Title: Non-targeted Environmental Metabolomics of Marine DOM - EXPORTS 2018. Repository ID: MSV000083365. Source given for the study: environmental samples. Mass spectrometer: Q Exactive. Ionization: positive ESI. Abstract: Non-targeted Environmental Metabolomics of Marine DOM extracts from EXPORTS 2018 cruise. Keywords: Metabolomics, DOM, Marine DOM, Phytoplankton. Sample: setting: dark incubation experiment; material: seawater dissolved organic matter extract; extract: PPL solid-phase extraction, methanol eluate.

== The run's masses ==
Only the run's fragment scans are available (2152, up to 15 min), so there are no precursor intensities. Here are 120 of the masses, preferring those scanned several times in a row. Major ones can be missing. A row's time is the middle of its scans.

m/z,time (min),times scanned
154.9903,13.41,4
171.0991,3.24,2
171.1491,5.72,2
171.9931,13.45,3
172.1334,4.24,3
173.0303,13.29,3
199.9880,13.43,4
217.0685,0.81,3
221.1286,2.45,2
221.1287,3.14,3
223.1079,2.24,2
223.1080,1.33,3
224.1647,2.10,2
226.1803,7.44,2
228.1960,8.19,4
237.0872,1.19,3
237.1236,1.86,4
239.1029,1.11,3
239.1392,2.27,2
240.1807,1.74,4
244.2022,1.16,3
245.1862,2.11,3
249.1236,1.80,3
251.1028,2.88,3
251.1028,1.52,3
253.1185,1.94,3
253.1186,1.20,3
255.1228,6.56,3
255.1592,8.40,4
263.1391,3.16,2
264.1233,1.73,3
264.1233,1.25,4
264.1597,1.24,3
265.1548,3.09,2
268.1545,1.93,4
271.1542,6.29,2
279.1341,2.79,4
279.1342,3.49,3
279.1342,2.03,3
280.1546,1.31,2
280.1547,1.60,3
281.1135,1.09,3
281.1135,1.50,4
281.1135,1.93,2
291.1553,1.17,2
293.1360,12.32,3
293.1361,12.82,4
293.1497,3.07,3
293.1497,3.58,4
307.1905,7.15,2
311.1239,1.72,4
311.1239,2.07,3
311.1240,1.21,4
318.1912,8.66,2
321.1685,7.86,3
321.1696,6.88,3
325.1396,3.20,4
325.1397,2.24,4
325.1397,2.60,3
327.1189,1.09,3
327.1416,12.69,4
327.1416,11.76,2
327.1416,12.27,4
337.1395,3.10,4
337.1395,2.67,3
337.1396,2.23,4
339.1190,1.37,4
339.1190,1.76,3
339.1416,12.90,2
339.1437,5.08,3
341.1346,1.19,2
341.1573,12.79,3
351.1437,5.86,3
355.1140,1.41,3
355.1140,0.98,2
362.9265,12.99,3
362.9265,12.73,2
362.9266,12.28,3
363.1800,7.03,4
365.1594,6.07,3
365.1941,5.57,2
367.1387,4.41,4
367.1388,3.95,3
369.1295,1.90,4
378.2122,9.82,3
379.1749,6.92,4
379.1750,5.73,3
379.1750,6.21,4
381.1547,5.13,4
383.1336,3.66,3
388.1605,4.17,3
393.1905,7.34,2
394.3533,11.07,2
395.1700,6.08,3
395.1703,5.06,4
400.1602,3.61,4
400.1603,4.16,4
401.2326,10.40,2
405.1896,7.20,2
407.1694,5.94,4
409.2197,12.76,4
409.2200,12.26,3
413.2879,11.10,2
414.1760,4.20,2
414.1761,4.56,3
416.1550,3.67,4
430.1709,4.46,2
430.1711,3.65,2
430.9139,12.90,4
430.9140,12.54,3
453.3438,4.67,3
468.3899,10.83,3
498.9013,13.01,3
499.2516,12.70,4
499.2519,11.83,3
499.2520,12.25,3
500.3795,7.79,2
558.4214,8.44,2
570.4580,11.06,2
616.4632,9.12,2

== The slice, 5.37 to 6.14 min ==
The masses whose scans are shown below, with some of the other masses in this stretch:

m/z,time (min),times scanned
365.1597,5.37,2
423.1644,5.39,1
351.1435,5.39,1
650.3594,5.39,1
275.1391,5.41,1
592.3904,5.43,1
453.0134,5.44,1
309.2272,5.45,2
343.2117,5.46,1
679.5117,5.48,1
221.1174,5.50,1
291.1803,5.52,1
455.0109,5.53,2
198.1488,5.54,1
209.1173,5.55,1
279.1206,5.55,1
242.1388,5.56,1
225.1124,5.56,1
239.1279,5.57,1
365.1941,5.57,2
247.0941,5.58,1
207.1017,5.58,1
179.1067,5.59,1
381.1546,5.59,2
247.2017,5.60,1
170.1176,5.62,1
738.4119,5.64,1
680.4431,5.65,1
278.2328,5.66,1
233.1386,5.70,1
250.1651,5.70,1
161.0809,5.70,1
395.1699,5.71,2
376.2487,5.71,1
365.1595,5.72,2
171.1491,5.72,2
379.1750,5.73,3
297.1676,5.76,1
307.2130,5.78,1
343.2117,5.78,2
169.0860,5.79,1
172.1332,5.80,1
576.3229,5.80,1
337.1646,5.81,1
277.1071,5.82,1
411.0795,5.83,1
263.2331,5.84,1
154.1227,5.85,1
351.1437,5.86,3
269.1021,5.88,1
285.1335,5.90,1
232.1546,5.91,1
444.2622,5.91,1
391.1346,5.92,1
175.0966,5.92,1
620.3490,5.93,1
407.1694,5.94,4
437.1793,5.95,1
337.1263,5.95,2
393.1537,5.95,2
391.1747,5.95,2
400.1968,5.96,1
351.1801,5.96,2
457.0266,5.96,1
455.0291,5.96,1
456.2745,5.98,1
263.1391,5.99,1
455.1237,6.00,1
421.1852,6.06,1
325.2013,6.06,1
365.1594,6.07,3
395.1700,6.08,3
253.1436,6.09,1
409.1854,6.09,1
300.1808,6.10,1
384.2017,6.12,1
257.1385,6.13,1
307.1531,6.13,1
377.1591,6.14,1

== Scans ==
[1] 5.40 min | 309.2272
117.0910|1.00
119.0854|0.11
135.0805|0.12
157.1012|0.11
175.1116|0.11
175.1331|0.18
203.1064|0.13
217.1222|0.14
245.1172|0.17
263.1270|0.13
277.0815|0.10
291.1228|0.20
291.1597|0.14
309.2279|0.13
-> Peaks explained: 175.1331 C9H19O3+, 117.0910 C6H13O2+. C15H33O6+; most likely C15H32O6 as [M+H]+. No structure assigned.

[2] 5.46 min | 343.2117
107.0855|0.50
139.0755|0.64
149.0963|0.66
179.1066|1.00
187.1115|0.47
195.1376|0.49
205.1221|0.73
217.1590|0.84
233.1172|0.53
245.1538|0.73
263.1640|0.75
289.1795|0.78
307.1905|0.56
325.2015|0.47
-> Assigned ions: 289.1795 C18H25O3+, 263.1640 C16H23O3+, 217.1590 C15H21O+, 179.1066 C11H15O2+. Ion formula C18H31O6+; adduct and structure open.

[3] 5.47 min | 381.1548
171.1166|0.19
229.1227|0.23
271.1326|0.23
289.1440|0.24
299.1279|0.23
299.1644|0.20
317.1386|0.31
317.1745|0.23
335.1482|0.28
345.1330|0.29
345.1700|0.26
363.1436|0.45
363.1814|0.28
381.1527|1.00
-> C19H25O8+; most likely C19H24O8 as [M+H]+. No structure assigned.

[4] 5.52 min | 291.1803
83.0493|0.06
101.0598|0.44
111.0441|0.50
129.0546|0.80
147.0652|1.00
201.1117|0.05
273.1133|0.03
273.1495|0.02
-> Assigned ions: 147.0652 C6H11O4+, 129.0546 C6H9O3+, 111.0441 C6H7O2+, 101.0598 C5H9O2+. C14H27O6+; most likely C14H26O6 as [M+H]+. No structure assigned. Class: Fatty Acyls.

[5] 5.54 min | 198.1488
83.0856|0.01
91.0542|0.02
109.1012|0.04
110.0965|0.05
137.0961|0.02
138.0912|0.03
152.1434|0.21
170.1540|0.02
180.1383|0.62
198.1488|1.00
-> Assigned ions: 180.1383 C11H18NO+, 152.1434 C10H18N+. Ion formula C11H20NO2+; adduct and structure open.

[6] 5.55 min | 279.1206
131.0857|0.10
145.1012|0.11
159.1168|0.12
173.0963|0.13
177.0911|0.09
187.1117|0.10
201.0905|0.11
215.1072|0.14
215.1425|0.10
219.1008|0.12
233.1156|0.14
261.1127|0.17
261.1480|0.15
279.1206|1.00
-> Neutral losses: CH2O2 to 233.1156. Ion formula probably C13H20NaO5+. Another ion of the same compound would help confirm this.

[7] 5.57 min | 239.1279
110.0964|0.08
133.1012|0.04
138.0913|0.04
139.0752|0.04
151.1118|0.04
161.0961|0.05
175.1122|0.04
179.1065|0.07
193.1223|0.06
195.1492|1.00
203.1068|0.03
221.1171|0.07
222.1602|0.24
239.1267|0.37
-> Ion formula C13H19O4+; adduct and structure open. Much of the strong signal is not assigned to this ion.

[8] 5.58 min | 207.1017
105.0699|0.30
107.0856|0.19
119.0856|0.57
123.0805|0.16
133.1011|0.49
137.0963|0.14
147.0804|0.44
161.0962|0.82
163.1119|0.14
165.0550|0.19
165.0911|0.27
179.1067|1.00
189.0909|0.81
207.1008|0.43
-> Fragment formulas: 189.0909 C12H13O2+, 179.1067 C11H15O2+, 161.0962 C11H13O+, 147.0804 C10H11O+, 133.1011 C10H13+, 119.0856 C9H11+. Ion formula C12H15O3+; adduct and structure open.

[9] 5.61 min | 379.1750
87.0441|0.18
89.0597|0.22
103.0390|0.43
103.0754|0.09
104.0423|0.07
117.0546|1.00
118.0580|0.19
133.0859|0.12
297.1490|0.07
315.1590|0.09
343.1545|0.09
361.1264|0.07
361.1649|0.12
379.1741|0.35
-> Fragments: 361.1649 C20H25O6+, 133.0859 C6H13O3+, 117.0546 C5H9O3+, 103.0390 C4H7O3+, 89.0597 C4H9O2+, 87.0441 C4H7O2+. C20H27O7+; most likely C20H26O7 as [M+H]+. No structure assigned.

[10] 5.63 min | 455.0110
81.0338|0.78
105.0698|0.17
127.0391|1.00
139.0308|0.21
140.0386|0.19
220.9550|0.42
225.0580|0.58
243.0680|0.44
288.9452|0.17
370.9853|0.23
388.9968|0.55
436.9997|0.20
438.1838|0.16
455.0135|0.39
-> Neutral losses: H2O to 436.9997. Low-mass fragments fit 127.0391 C6H7O3+, 105.0698 C8H9+, 81.0338 C5H5O+.

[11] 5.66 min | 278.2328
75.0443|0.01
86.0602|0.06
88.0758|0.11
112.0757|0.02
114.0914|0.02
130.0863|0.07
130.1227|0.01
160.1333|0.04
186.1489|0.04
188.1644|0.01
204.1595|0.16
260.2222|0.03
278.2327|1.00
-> Peaks explained: 260.2222 C14H30NO3+, 204.1595 C10H22NO3+, 160.1333 C8H18NO2+, 130.0863 C6H12NO2+, 88.0758 C4H10NO+, 86.0602 C4H8NO+. C14H32NO4+; most likely C14H31NO4 as [M+H]+. No structure assigned.
Chance of each structure for C14H31NO4 [M+H]+:
- 1-butoxy-3-[(3-butoxy-2-hydroxypropyl)amino]propan-2-ol, CCCCOCC(O)CNCC(O)COCCCC: 44%
- other: 56%

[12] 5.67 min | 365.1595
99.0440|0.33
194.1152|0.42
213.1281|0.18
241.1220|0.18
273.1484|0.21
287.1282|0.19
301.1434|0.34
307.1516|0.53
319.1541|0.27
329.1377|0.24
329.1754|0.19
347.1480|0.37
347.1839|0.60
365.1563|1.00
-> Neutral losses: H2O to 347.1480, 2 H2O to 329.1377, CH2O2 to 319.1541, CH2O2 + H2O to 301.1434. Peaks explained: 329.1377 C19H21O5+, 319.1541 C18H23O5+, 301.1434 C18H21O4+, 287.1282 C17H19O4+, 273.1484 C17H21O3+, 99.0440 C5H7O2+. C19H25O7+; most likely C19H24O7 as [M+H]+. No structure assigned.

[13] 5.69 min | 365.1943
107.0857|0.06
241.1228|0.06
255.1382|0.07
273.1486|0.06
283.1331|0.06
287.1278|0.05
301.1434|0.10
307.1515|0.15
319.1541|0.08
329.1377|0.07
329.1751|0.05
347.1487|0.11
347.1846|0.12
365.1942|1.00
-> Neutral losses: H2O to 347.1846. Ion formula probably C18H30NaO6+. Another ion of the same compound would help confirm this.

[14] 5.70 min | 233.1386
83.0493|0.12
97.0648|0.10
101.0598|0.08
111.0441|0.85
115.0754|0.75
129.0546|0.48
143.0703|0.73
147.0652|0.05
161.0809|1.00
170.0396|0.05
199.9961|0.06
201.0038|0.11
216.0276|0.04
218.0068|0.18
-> Fragments: 161.0809 C7H13O4+, 111.0441 C6H7O2+. C11H21O5+; most likely C11H20O5 as [M+H]+. No structure assigned.
Chance of each structure for C11H20O5 [M+H]+:
- 6-O-(4-hydroxybutyl) 1-O-methyl hexanedioate, COC(=O)CCCCC(=O)OCCCCO: 26%
- 7-(4-hydroxybutoxy)-7-oxoheptanoic acid, O=C(O)CCCCCC(=O)OCCCCO: 16%
- neopentyl glycol adipate, CC(C)(CO)COC(=O)CCCCC(=O)O: 3%
- other: 55%

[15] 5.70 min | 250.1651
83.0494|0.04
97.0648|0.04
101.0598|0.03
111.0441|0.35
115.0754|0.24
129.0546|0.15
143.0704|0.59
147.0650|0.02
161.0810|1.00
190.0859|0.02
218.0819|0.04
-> Comes out with scan 14, and the two masses fit one molecule, C11H20O5, as [M+H]+ there and [M+NH4]+ here. So this ion is probably C11H24NO5+.
Chance of each structure for C11H20O5 [M+NH4]+:
- 7-(4-hydroxybutoxy)-7-oxoheptanoic acid, O=C(O)CCCCCC(=O)OCCCCO: 11%
- 6-O-(4-hydroxybutyl) 1-O-methyl hexanedioate, COC(=O)CCCCC(=O)OCCCCO: 8%
- other: 81%

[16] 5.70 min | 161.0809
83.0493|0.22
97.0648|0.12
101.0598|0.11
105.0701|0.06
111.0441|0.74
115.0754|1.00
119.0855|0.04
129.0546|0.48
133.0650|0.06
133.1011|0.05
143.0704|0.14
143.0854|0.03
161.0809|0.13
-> Peaks explained: 115.0754 C6H11O2+, 111.0441 C6H7O2+. Ion formula C7H13O4+; adduct and structure open. Possibly formed in the source.

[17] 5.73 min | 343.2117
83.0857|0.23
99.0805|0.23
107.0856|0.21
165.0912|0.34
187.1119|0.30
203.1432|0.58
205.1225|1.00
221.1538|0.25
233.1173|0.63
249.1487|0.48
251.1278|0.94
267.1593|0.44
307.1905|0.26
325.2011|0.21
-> Neutral losses: H2O to 325.2011, 2 H2O to 307.1905. Assigned product ions: 307.1905 C18H27O4+, 267.1593 C15H23O4+, 249.1487 C15H21O3+, 221.1538 C14H21O2+, 187.1119 C13H15O+, 165.0912 C10H13O2+. Ion formula probably C18H31O6+.

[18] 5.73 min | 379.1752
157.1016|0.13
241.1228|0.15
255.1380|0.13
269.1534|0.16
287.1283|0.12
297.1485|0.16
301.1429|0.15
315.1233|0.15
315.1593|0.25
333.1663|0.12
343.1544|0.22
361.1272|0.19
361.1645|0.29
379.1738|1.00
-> Peaks explained: 361.1645 C20H25O6+, 343.1544 C20H23O5+, 315.1593 C19H23O4+, 269.1534 C18H21O2+. C20H27O7+; most likely C20H26O7 as [M+H]+. No structure assigned.

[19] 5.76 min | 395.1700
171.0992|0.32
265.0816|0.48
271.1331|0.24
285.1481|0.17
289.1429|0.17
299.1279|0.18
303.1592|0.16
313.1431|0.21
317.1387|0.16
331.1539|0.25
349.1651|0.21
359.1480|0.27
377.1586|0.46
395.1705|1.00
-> Neutral losses: H2O to 377.1586, 2 H2O to 359.1480, CH2O2 to 349.1651, CH2O2 + H2O to 331.1539. C20H27O8+; most likely C20H26O8 as [M+H]+. No structure assigned.

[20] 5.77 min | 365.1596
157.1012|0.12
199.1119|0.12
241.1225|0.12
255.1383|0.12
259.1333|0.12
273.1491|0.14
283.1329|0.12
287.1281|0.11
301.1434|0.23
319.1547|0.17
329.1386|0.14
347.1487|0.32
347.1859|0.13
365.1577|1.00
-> Assigned product ions: 347.1487 C19H23O6+, 329.1386 C19H21O5+, 319.1547 C18H23O5+, 301.1434 C18H21O4+, 273.1491 C17H21O3+, 259.1333 C16H19O3+. C19H25O7+; most likely C19H24O7 as [M+H]+. No structure assigned.

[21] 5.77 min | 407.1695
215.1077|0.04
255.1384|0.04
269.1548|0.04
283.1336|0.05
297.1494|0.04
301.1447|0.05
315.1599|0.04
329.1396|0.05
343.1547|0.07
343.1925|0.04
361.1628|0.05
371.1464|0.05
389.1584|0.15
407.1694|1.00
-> Neutral losses: H2O to 389.1584. Assigned product ions: 343.1547 C20H23O5+, 283.1336 C18H19O3+. C21H27O8+; most likely C21H26O8 as [M+H]+. No structure assigned.

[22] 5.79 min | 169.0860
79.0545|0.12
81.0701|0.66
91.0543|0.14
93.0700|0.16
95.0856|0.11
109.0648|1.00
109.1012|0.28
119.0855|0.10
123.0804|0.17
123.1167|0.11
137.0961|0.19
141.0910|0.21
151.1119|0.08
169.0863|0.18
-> Ion formula C9H13O3+; adduct and structure open.

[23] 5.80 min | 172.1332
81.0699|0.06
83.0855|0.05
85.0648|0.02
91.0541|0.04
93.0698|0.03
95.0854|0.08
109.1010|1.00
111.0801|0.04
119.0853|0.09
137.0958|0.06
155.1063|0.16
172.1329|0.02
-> Peaks explained: 155.1063 C9H15O2+, 109.1010 C8H13+. Ion formula C9H18NO2+; adduct and structure open.

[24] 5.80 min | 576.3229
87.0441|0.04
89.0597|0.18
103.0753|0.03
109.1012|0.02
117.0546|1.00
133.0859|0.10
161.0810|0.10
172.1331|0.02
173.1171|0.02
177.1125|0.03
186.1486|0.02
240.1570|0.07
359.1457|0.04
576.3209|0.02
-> Peaks explained: 161.0810 C7H13O4+, 133.0859 C6H13O3+, 117.0546 C5H9O3+, 89.0597 C4H9O2+, 87.0441 C4H7O2+. C24H50NO14+; most likely C24H46O14 as [M+NH4]+. No structure assigned.
Chance of each structure for C24H46O14 [M+NH4]+:
- O=C(O)CCOCCOCCOCCOCCOCCOCCOCCOCCOCCOCCC(=O)O: 24%
- COC(=O)COCCOCCOCCOCCOCCOCCOCCOCCOCCOCC(=O)OC: 22%
- other: 54%

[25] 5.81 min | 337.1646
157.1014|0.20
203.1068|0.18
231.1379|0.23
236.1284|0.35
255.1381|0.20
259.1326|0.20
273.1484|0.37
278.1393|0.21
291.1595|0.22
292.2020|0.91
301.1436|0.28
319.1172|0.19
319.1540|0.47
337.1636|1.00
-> Neutral losses: H2O to 319.1540, 2 H2O to 301.1436, CH2O2 to 291.1595, CH2O2 + H2O to 273.1484. Fragment formulas: 319.1540 C18H23O5+, 301.1436 C18H21O4+, 291.1595 C17H23O4+, 273.1484 C17H21O3+, 231.1379 C15H19O2+, 157.1014 C12H13+. C18H25O6+; most likely C18H24O6 as [M+H]+. No structure assigned.

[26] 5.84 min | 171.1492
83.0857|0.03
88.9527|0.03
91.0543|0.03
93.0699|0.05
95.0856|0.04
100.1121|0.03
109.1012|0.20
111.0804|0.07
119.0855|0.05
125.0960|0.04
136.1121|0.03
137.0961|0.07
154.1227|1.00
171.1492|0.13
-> Assigned ions: 154.1227 C9H16NO+, 109.1012 C8H13+. C9H19N2O+; most likely C9H18N2O as [M+H]+. No structure assigned.
Chance of each structure for C9H18N2O [M+H]+:
- 2-[1-(aminomethyl)cyclohexyl]acetamide, NCC1(CC(N)=O)CCCCC1: 18%
- 7-(3-aminopropyl)azepan-2-one, NCCCC1CCCCC(=O)N1: 3%
- other: 79%

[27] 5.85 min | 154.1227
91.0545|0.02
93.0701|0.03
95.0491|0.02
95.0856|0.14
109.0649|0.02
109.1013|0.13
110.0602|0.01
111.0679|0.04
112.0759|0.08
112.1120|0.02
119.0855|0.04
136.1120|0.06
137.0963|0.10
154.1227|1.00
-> Peaks explained: 137.0963 C9H13O+, 109.1013 C8H13+, 95.0856 C7H11+. Ion formula C9H16NO+; adduct and structure open.

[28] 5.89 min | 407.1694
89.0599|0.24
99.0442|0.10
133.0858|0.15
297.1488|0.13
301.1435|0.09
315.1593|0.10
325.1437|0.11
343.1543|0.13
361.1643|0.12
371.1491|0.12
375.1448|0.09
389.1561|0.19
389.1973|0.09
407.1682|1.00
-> Neutral losses: 2 H2O to 371.1491, CH2O2 to 361.1643, CH2O2 + H2O to 343.1543. Fragments: 343.1543 C20H23O5+, 133.0858 C6H13O3+, 89.0599 C4H9O2+. C21H27O8+; most likely C21H26O8 as [M+H]+. No structure assigned.

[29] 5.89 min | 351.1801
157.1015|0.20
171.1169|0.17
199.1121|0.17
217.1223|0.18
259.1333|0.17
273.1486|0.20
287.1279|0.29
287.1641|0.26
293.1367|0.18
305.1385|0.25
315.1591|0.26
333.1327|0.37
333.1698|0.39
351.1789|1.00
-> Neutral losses: H2O to 333.1698, 2 H2O to 315.1591, C2H6O to 305.1385, CH2O2 + H2O to 287.1641. Fragments: 333.1698 C19H25O5+, 315.1591 C19H23O4+, 287.1641 C18H23O3+, 287.1279 C17H19O4+. C19H27O6+; most likely C19H26O6 as [M+H]+. No structure assigned.

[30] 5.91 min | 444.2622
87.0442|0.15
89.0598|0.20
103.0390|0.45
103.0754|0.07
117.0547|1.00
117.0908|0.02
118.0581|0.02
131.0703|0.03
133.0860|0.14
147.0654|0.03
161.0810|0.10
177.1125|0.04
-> Low-mass fragments fit 133.0860 C6H13O3+, 117.0547 C5H9O3+, 103.0390 C4H7O3+, 89.0598 C4H9O2+, 87.0442 C4H7O2+. Possible markers: 89.0598 (polyethylene glycol unit).

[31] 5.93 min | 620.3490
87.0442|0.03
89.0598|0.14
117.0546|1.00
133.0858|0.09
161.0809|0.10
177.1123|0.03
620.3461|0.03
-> Assigned ions: 117.0546 C5H9O3+, 89.0598 C4H9O2+. Tentatively COC(=O)COCCOCCOCCOCCOCCOCCOCCOCCOCCOCCOCC(=O)OC (C26H50O15, [M+NH4]+). Class: Carboxylic acids and derivatives.
Chance of each structure for C26H50O15 [M+NH4]+:
- COC(=O)COCCOCCOCCOCCOCCOCCOCCOCCOCCOCCOCC(=O)OC: 61%
- O=C(O)CCOCCOCCOCCOCCOCCOCCOCCOCCOCCOCCOCCC(=O)O: 4%
- other: 35%

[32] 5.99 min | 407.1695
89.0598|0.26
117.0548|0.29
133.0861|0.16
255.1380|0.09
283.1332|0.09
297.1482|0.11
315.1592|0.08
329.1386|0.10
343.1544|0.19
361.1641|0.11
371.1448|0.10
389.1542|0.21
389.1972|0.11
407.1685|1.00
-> Fragments: 343.1544 C20H23O5+, 117.0548 C5H9O3+, 89.0598 C4H9O2+. Ion formula C21H27O8+; adduct and structure open.

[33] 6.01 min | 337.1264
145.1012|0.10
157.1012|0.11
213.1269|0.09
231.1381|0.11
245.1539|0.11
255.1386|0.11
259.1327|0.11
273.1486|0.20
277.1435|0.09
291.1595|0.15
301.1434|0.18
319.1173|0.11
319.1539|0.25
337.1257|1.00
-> Probably not a sample metabolite as such: calcium adduct ion, CaC15H25N2O2S+.

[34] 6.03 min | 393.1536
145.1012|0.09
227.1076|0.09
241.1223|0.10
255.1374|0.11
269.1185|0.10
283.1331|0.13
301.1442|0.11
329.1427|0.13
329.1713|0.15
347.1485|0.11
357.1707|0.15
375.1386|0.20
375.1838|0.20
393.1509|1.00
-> Probably not a sample metabolite as such: calcium adduct ion, CaC15H31NO6S+.

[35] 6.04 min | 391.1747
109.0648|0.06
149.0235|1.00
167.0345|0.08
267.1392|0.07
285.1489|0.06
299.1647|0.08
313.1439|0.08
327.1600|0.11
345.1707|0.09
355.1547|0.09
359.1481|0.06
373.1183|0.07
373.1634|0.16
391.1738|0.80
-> Neutral losses: H2O to 373.1634. Assigned product ions: 327.1600 C20H23O4+, 149.0235 C8H5O3+. C21H27O7+; most likely C21H26O7 as [M+H]+. No structure assigned.

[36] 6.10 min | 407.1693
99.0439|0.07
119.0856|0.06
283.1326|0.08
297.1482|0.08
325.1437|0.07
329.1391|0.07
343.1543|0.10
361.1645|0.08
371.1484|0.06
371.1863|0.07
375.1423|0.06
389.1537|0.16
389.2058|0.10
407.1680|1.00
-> Neutral losses: CH4O to 375.1423, 2 H2O to 371.1484, CH2O2 to 361.1645, CH2O2 + H2O to 343.1543. Fragment formulas: 361.1645 C20H25O6+, 343.1543 C20H23O5+, 297.1482 C19H21O3+. C21H27O8+; most likely C21H26O8 as [M+H]+. No structure assigned.

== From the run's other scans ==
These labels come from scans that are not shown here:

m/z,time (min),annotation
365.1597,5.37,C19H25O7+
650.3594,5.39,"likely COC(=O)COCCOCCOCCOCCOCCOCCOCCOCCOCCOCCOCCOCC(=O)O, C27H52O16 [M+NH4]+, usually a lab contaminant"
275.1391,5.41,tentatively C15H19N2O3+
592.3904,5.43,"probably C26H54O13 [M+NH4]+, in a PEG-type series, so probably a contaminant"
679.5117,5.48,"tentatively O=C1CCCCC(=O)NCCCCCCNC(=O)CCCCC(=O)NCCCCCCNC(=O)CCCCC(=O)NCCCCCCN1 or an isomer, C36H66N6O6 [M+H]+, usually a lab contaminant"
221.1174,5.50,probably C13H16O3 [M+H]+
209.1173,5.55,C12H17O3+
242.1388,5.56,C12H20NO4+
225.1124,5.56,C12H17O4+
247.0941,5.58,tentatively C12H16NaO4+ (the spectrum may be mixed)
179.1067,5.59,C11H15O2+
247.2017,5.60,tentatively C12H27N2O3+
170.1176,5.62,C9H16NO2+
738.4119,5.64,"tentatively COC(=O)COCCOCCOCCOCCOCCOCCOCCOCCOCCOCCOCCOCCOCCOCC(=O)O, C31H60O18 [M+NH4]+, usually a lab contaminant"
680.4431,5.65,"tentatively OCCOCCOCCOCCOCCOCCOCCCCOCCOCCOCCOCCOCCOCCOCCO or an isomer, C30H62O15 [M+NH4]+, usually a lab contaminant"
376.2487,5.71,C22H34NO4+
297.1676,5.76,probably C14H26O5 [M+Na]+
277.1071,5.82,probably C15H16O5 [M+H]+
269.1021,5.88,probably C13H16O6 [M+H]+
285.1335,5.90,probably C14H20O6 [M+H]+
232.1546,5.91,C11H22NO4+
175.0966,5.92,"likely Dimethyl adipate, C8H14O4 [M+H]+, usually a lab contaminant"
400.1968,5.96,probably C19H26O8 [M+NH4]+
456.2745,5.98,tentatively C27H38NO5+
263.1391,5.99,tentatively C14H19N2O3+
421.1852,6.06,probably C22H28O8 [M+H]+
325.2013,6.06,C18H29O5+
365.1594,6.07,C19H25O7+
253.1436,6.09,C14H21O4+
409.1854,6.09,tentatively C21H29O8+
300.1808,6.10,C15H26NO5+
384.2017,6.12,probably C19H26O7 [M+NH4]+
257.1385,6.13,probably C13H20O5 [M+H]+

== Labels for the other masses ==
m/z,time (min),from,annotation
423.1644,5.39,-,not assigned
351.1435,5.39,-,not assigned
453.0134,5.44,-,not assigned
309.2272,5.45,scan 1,probably C15H32O6 [M+H]+
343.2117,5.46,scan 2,C18H31O6+
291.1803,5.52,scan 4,probably C14H26O6 [M+H]+
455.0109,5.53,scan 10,not assigned
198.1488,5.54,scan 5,C11H20NO2+
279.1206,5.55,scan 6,tentatively C13H20NaO5+
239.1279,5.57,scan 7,probably C13H19O4+ (the spectrum may be mixed)
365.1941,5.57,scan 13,tentatively C18H30NaO6+
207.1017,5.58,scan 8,C12H15O3+
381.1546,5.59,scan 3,probably C19H24O8 [M+H]+
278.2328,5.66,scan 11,probably C14H31NO4 [M+H]+
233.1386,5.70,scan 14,probably C11H20O5 [M+H]+
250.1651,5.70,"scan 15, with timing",probably [M+NH4]+ of the molecule that gives 233.1386 (C11H20O5)
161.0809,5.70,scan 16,C7H13O4+
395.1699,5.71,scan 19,probably C20H26O8 [M+H]+
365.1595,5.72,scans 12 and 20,probably C19H24O7 [M+H]+
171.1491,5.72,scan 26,probably C9H18N2O [M+H]+
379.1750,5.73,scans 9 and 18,probably C20H26O7 [M+H]+
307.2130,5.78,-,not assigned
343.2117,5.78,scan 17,tentatively C18H31O6+
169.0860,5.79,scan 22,C9H13O3+
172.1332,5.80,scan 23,C9H18NO2+
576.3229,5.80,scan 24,probably C24H46O14 [M+NH4]+
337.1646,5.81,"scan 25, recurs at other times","probably C18H24O6 [M+H]+ (perhaps background, or a peak's tail)"
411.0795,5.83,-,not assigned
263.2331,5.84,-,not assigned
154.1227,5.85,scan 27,C9H16NO+
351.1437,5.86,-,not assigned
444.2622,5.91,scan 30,not assigned
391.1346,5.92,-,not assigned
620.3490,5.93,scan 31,"tentatively COC(=O)COCCOCCOCCOCCOCCOCCOCCOCCOCCOCCOCC(=O)OC, C26H50O15 [M+NH4]+, usually a lab contaminant"
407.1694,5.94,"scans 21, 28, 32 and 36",probably C21H26O8 [M+H]+
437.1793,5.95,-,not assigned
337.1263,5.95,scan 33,probably a calcium adduct ion
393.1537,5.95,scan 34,probably a calcium adduct ion
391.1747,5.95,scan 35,probably C21H26O7 [M+H]+
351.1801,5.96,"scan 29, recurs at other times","probably C19H26O6 [M+H]+ (perhaps background, or a peak's tail)"
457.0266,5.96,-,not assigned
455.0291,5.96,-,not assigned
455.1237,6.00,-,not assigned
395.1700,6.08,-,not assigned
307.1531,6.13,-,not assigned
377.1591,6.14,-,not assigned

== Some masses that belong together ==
- At 5.70 min, 2 masses probably come from one molecule, C11H20O5: 233.1386 [M+H]+ and 250.1651 [M+NH4]+.